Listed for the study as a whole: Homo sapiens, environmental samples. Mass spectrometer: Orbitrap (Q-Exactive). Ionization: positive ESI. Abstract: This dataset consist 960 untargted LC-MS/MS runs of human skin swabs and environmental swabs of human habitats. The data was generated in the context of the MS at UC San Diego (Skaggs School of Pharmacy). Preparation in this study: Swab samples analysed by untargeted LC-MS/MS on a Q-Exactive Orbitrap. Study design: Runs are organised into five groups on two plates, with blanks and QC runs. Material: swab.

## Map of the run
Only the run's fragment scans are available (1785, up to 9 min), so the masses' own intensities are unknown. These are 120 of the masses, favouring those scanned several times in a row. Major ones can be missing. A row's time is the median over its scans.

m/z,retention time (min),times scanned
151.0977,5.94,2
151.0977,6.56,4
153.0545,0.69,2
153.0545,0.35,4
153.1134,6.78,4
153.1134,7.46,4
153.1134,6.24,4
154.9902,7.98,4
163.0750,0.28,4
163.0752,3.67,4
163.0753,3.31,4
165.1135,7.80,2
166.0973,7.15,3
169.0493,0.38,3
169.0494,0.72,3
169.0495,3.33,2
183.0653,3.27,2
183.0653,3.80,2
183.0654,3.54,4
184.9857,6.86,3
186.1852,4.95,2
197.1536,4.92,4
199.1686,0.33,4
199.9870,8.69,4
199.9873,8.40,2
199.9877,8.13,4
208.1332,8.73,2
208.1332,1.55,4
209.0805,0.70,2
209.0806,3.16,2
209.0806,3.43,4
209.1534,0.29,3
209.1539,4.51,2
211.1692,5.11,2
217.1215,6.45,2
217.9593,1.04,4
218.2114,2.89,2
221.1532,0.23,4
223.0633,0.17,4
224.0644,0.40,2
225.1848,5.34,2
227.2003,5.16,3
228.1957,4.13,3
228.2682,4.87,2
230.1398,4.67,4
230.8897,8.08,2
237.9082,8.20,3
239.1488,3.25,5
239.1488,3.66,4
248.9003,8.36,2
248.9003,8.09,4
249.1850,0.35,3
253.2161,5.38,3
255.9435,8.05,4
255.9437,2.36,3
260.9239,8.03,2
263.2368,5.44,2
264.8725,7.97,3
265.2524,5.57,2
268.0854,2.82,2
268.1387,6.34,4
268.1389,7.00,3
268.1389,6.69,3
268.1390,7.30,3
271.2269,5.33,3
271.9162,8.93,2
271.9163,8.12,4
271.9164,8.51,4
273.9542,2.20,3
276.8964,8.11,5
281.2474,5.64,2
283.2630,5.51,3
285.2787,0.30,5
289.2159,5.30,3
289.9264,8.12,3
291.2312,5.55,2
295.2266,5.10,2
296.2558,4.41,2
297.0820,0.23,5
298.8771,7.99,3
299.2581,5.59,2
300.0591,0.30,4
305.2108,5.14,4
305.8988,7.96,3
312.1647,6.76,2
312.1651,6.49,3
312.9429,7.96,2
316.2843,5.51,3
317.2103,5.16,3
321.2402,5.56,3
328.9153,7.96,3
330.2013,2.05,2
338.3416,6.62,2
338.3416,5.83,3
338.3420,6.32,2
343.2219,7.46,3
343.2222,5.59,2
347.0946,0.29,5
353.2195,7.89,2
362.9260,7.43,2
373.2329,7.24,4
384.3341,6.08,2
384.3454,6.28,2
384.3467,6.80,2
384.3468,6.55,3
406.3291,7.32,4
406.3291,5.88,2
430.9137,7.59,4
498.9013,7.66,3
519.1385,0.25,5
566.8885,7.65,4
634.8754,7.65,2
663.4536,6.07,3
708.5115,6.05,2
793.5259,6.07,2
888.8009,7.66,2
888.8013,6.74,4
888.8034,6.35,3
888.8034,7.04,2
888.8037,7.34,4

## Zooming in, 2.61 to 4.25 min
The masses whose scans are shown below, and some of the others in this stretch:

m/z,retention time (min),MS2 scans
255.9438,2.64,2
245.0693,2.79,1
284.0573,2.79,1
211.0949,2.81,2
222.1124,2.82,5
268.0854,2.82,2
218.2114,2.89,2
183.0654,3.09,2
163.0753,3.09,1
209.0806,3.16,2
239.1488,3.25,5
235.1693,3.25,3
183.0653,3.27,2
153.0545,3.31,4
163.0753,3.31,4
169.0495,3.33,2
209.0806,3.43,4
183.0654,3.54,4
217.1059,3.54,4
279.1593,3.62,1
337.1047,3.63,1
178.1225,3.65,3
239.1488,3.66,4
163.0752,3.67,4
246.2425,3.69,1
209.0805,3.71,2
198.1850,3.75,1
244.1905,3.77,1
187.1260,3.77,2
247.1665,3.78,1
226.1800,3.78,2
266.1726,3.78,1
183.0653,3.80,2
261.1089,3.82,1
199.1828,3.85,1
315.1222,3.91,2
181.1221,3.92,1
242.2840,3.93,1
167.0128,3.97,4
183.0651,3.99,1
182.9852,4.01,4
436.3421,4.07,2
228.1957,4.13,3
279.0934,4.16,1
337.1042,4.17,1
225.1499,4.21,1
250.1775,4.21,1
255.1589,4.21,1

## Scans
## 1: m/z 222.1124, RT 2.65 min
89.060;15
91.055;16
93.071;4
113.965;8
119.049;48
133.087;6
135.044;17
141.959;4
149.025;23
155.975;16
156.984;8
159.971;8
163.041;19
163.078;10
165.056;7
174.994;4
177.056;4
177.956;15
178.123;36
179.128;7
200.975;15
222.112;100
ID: Ion C12H16NO3+, likely [M+H]+ of C12H15NO3; structure open.
Peak formulas, by exact mass: 91.055 C7H7+ loss of C5H9NO3 | 93.071 C7H9+ loss of C5H7NO3 | 119.049 C8H7O+ loss of C4H9NO2 | 135.044 C8H7O2+ loss of C4H9NO | 165.056 C9H9O3+ loss of C3H7N | 177.056 C10H9O3+ loss of C2H7N | 178.123 C11H16NO+ loss of CO2 | 222.112 C12H16NO3+ precursor

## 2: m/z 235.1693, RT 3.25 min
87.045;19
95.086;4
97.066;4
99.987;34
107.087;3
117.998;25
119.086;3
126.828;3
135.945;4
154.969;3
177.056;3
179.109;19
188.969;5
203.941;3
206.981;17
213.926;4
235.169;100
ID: Best ion formula, uncertain: C15H23O2+. This ion alone may not settle the call.

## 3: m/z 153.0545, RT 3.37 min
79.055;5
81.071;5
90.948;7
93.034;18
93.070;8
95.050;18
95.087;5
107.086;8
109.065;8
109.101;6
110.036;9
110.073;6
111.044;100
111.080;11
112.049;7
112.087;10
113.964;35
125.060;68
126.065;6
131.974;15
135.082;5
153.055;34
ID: Tentatively Vanillin, COc1cc(C=O)ccc1O or a related isomer (C8H8O3, [M+H]+).
Structure candidates for C8H8O3 [M+H]+, most likely first: Vanillin, COc1cc(C=O)ccc1O (0.29) | Ortho-Vanillin, COc1cccc(C=O)c1O (0.04) | not listed (0.67)
Peak formulas, by exact mass: 79.055 C6H7+ loss of C2H2O3 | 93.034 C6H5O+ loss of C2H4O2 | 95.050 C6H7O+ loss of C2H2O2 | 109.065 C7H9O+ loss of CO2 | 111.044 C6H7O2+ loss of C2H2O | 125.060 C7H9O2+ loss of CO | 153.055 C8H9O3+ precursor

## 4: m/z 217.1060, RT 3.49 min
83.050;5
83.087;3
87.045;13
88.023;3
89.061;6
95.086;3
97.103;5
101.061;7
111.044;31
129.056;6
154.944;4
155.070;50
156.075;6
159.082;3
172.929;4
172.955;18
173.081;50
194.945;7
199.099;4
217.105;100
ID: Best ion formula, uncertain: C9H14N4NaO+. A better scan would help confirm this.

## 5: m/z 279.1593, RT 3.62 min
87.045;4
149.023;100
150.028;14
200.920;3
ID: Ion C16H23O4+, likely [M+H]+ of C16H22O4; structure open. Likely class: Benzene and substituted derivatives.
Structure candidates for C16H22O4 [M+H]+, most likely first: Dibutyl phthalate, CCCCOC(=O)c1ccccc1C(=O)OCCCC (0.19) | Diisobutyl phthalate, CC(C)COC(=O)c1ccccc1C(=O)OCC(C)C (0.08) | Octyl hydrogen phthalate, CCCCCCCCOC(=O)c1ccccc1C(=O)O (0.07) | not listed (0.66)
Peak formulas, by exact mass: 149.023 C8H5O3+ loss of C8H18O

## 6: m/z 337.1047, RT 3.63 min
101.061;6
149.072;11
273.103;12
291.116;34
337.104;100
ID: Best ion formula, uncertain: C16H13N6O3+. A better scan would help confirm this.

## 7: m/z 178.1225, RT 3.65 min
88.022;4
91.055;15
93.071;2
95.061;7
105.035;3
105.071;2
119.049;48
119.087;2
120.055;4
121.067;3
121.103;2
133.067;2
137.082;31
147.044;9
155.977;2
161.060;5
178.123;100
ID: Composition C11H16NO+; not identified further. A better scan would help confirm this.
Peak formulas, by exact mass: 91.055 C7H7+ loss of C4H9NO | 119.049 C8H7O+ loss of C3H9N | 119.087 C9H11+ loss of C2H5NO | 178.123 C11H16NO+ precursor

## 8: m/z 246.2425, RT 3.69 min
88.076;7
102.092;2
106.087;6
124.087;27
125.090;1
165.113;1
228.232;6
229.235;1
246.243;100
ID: Composition C14H32NO2+; not identified further.

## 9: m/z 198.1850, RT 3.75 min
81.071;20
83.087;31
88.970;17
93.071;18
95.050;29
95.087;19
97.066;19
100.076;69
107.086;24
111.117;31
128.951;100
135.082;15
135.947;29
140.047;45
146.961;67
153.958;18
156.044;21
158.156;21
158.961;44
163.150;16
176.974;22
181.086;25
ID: Composition C12H24NO+; not identified further. A better scan would help confirm this. Some main peaks are unassigned, so the spectrum may be mixed.

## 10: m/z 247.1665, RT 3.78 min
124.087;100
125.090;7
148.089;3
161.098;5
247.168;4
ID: Composition C12H19N6+; not identified further. A better scan would help confirm this.
Peak formulas, by exact mass: 124.087 C6H10N3+ loss of C6H9N3 | 247.168 C12H19N6+ precursor

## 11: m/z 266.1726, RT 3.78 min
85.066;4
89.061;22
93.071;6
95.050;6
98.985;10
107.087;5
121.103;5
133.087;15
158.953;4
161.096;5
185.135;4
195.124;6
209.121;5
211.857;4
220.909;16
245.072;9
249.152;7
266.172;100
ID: Best ion formula, uncertain: C13H25NNaO3+. This ion alone may not settle the call.

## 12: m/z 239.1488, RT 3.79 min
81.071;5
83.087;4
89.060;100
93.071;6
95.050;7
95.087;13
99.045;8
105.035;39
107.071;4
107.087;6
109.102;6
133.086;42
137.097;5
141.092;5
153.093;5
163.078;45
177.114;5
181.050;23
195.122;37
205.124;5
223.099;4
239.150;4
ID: Tentatively pentaethylene glycol, OCCOCCOCCOCCOCCO or a related isomer (C10H22O6, [M+H]+). A better scan would help confirm this.
Structure candidates for C10H22O6 [M+H]+, most likely first: pentaethylene glycol, OCCOCCOCCOCCOCCO (0.35) | not listed (0.65)
Peak formulas, by exact mass: 81.071 C6H9+ | 83.087 C6H11+ | 89.060 C4H9O2+ loss of C6H14O4 | 93.071 C7H9+ | 95.050 C6H7O+ | 95.087 C7H11+ | 99.045 C5H7O2+ | 107.071 C4H11O3+ loss of C6H12O3 | 107.087 C8H11+ | 109.102 C8H13+ | 133.086 C6H13O3+ loss of C4H10O3 | 137.097 C9H13O+ | 141.092 C8H13O2+ | 153.093 C9H13O2+ | 239.150 C10H23O6+ precursor

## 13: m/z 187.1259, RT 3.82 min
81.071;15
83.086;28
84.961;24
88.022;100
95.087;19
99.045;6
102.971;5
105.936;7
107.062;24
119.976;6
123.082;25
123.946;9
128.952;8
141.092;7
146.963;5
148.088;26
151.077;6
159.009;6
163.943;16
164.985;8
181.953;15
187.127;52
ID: Best ion formula, uncertain: C9H19N2S+. This spectrum alone may not be enough to confirm it.

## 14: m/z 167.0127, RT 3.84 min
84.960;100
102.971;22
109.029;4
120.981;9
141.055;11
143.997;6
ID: Likely inorganic or metal-containing ion.

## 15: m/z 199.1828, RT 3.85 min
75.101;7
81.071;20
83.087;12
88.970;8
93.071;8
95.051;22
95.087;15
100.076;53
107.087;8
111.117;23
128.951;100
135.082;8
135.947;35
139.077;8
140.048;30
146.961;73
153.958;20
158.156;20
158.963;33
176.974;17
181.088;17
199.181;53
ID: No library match. Formula: undetermined.

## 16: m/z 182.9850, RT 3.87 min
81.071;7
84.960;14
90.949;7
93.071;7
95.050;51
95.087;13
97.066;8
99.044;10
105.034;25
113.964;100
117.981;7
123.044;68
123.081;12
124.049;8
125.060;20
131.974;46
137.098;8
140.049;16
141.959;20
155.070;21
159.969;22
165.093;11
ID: Probably not a sample metabolite as such: iron adduct ion, FeC5H7N2O2+. A better scan would help confirm this.

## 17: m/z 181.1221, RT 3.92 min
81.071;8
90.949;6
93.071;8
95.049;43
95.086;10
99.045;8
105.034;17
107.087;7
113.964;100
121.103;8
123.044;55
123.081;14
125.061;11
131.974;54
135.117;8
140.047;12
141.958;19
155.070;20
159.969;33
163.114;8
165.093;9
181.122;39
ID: Best ion formula, uncertain: C11H17O2+. Some main peaks are unassigned, so the spectrum may be mixed.

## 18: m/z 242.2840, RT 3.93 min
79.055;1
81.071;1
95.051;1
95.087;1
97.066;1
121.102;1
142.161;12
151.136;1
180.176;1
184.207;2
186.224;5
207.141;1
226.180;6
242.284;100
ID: Composition C16H36N+; not identified further. A better scan would help confirm this.

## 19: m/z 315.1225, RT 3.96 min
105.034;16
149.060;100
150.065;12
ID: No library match. Ranked ion formulas (unconfirmed): C18H19O5+, score 0.90. Top candidate: [M+H]+ of C18H18O5. Assuming C18H19O5+: fragment formulas: 149.060 C9H9O2+, 105.034 C7H5O+.

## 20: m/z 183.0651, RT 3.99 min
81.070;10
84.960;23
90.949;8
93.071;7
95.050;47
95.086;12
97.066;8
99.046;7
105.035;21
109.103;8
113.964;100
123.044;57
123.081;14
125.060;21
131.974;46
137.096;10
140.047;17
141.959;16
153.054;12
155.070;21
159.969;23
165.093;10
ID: Ion C9H11O4+, likely [M+H]+ of C9H10O4; structure open. Some main peaks are unassigned, so the spectrum may be mixed.

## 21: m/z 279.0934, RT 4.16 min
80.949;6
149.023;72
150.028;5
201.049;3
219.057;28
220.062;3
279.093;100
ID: Composition C18H16OP+; not identified further. A better scan would help confirm this. Some main peaks are unassigned, so the spectrum may be mixed.

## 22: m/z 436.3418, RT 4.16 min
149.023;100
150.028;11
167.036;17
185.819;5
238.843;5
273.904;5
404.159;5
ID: Composition C26H46NO4+; not identified further. Likely class: Benzene and substituted derivatives. A better scan would help confirm this.
Structure candidates for C26H42O4 [M+NH4]+, most likely first: Dinonyl phthalate, CCCCCCCCCOC(=O)c1ccccc1C(=O)OCCCCCCCCC (0.24) | 2-octadecoxycarbonylbenzoic acid, CCCCCCCCCCCCCCCCCCOC(=O)c1ccccc1C(=O)O (0.07) | Octyl decyl phthalate, CCCCCCCCCCOC(=O)c1ccccc1C(=O)OCCCCCCCC (0.04) | bis(2-ethylheptyl) benzene-1,2-dicarboxylate, CCCCCC(CC)COC(=O)c1ccccc1C(=O)OCC(CC)CCCCC (0.03) | 2-(11-methylheptadecoxycarbonyl)benzoic acid, CCCCCCC(C)CCCCCCCCCCOC(=O)c1ccccc1C(=O)O (0.03) | not listed (0.59)
Peak formulas, by exact mass: 149.023 C8H5O3+

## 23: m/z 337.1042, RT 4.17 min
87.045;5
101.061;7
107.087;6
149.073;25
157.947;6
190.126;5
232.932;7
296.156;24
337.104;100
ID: Composition C18H18NaO5+; not identified further. This ion alone may not settle the call.

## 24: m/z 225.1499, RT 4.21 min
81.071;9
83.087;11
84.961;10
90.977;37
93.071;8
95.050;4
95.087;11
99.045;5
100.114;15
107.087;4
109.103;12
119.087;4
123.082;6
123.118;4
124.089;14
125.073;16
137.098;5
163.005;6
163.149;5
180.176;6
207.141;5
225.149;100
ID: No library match. Formula: undetermined. Neutral losses: H2O to 207.141.

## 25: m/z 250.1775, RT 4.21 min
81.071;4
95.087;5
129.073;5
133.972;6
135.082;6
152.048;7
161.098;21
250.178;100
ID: Composition C13H25NNaO2+; not identified further. This ion alone may not settle the call.

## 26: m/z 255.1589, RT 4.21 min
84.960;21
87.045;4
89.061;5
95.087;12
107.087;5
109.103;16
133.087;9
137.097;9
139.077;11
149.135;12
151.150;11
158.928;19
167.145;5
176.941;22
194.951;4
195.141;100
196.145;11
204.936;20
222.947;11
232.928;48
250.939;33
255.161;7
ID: Composition C14H23O4+; not identified further. A better scan would help confirm this. Some main peaks are unassigned, so the spectrum may be mixed.

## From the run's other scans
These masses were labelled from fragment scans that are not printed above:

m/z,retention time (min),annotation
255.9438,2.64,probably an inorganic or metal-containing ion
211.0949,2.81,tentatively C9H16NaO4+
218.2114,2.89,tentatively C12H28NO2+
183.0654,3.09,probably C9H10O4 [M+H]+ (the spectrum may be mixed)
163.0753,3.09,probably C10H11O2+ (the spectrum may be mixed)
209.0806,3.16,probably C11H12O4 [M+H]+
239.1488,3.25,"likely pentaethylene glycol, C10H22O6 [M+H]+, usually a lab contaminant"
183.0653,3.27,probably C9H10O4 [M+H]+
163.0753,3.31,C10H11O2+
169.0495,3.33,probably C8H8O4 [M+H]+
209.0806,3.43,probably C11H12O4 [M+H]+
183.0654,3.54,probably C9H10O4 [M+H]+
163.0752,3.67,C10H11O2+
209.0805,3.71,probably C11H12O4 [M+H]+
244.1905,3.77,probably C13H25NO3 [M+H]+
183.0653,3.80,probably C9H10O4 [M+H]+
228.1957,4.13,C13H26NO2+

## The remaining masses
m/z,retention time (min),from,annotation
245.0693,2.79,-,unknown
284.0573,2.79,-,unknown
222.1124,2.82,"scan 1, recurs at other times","probably C12H15NO3 [M+H]+ (perhaps background, or a peak's tail)"
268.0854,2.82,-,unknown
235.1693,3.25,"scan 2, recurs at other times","tentatively C15H23O2+ (perhaps background, or a peak's tail)"
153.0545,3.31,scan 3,"tentatively Vanillin or an isomer, C8H8O3 [M+H]+"
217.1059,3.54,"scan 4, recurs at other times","tentatively C9H14N4NaO+ (perhaps background, or a peak's tail)"
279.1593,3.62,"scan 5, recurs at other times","probably C16H22O4 [M+H]+ (perhaps background, or a peak's tail)"
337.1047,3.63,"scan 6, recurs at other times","tentatively C16H13N6O3+ (perhaps background, or a peak's tail)"
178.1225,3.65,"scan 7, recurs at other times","probably C11H16NO+ (perhaps background, or a peak's tail)"
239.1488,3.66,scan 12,"tentatively pentaethylene glycol or an isomer, C10H22O6 [M+H]+, usually a lab contaminant"
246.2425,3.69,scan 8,probably C14H32NO2+
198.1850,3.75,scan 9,probably C12H24NO+ (the spectrum may be mixed)
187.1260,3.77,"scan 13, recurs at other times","tentatively C9H19N2S+ (perhaps background, or a peak's tail)"
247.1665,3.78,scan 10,probably C12H19N6+
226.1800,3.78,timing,probably [M+H-H2O]+ of the molecule that gives 244.1905 (C13H25NO3)
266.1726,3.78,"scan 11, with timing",probably [M+Na]+ of the molecule that gives 244.1905 (C13H25NO3)
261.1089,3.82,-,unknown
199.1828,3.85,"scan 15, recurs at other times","unknown (perhaps background, or a peak's tail)"
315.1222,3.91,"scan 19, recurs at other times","unknown (perhaps background, or a peak's tail)"
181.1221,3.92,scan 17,tentatively C11H17O2+ (the spectrum may be mixed)
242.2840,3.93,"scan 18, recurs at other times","probably C16H36N+ (perhaps background, or a peak's tail)"
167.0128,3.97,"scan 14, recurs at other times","probably an inorganic or metal-containing ion (perhaps background, or a peak's tail)"
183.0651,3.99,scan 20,probably C9H10O4 [M+H]+ (the spectrum may be mixed)
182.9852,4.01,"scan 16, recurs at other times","probably an iron adduct ion (perhaps background, or a peak's tail)"
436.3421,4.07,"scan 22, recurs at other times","probably C26H46NO4+ (perhaps background, or a peak's tail)"
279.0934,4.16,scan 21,probably C18H16OP+ (the spectrum may be mixed)
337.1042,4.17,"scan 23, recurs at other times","probably C18H18NaO5+ (perhaps background, or a peak's tail)"
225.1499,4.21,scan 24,unknown
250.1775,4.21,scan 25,probably C13H25NNaO2+
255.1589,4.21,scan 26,probably C14H23O4+ (the spectrum may be mixed)

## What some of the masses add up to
- At 3.77 min, 3 masses probably come from one molecule, C13H25NO3: 244.1905 [M+H]+, 266.1726 [M+Na]+ and 226.1800 [M+H-H2O]+.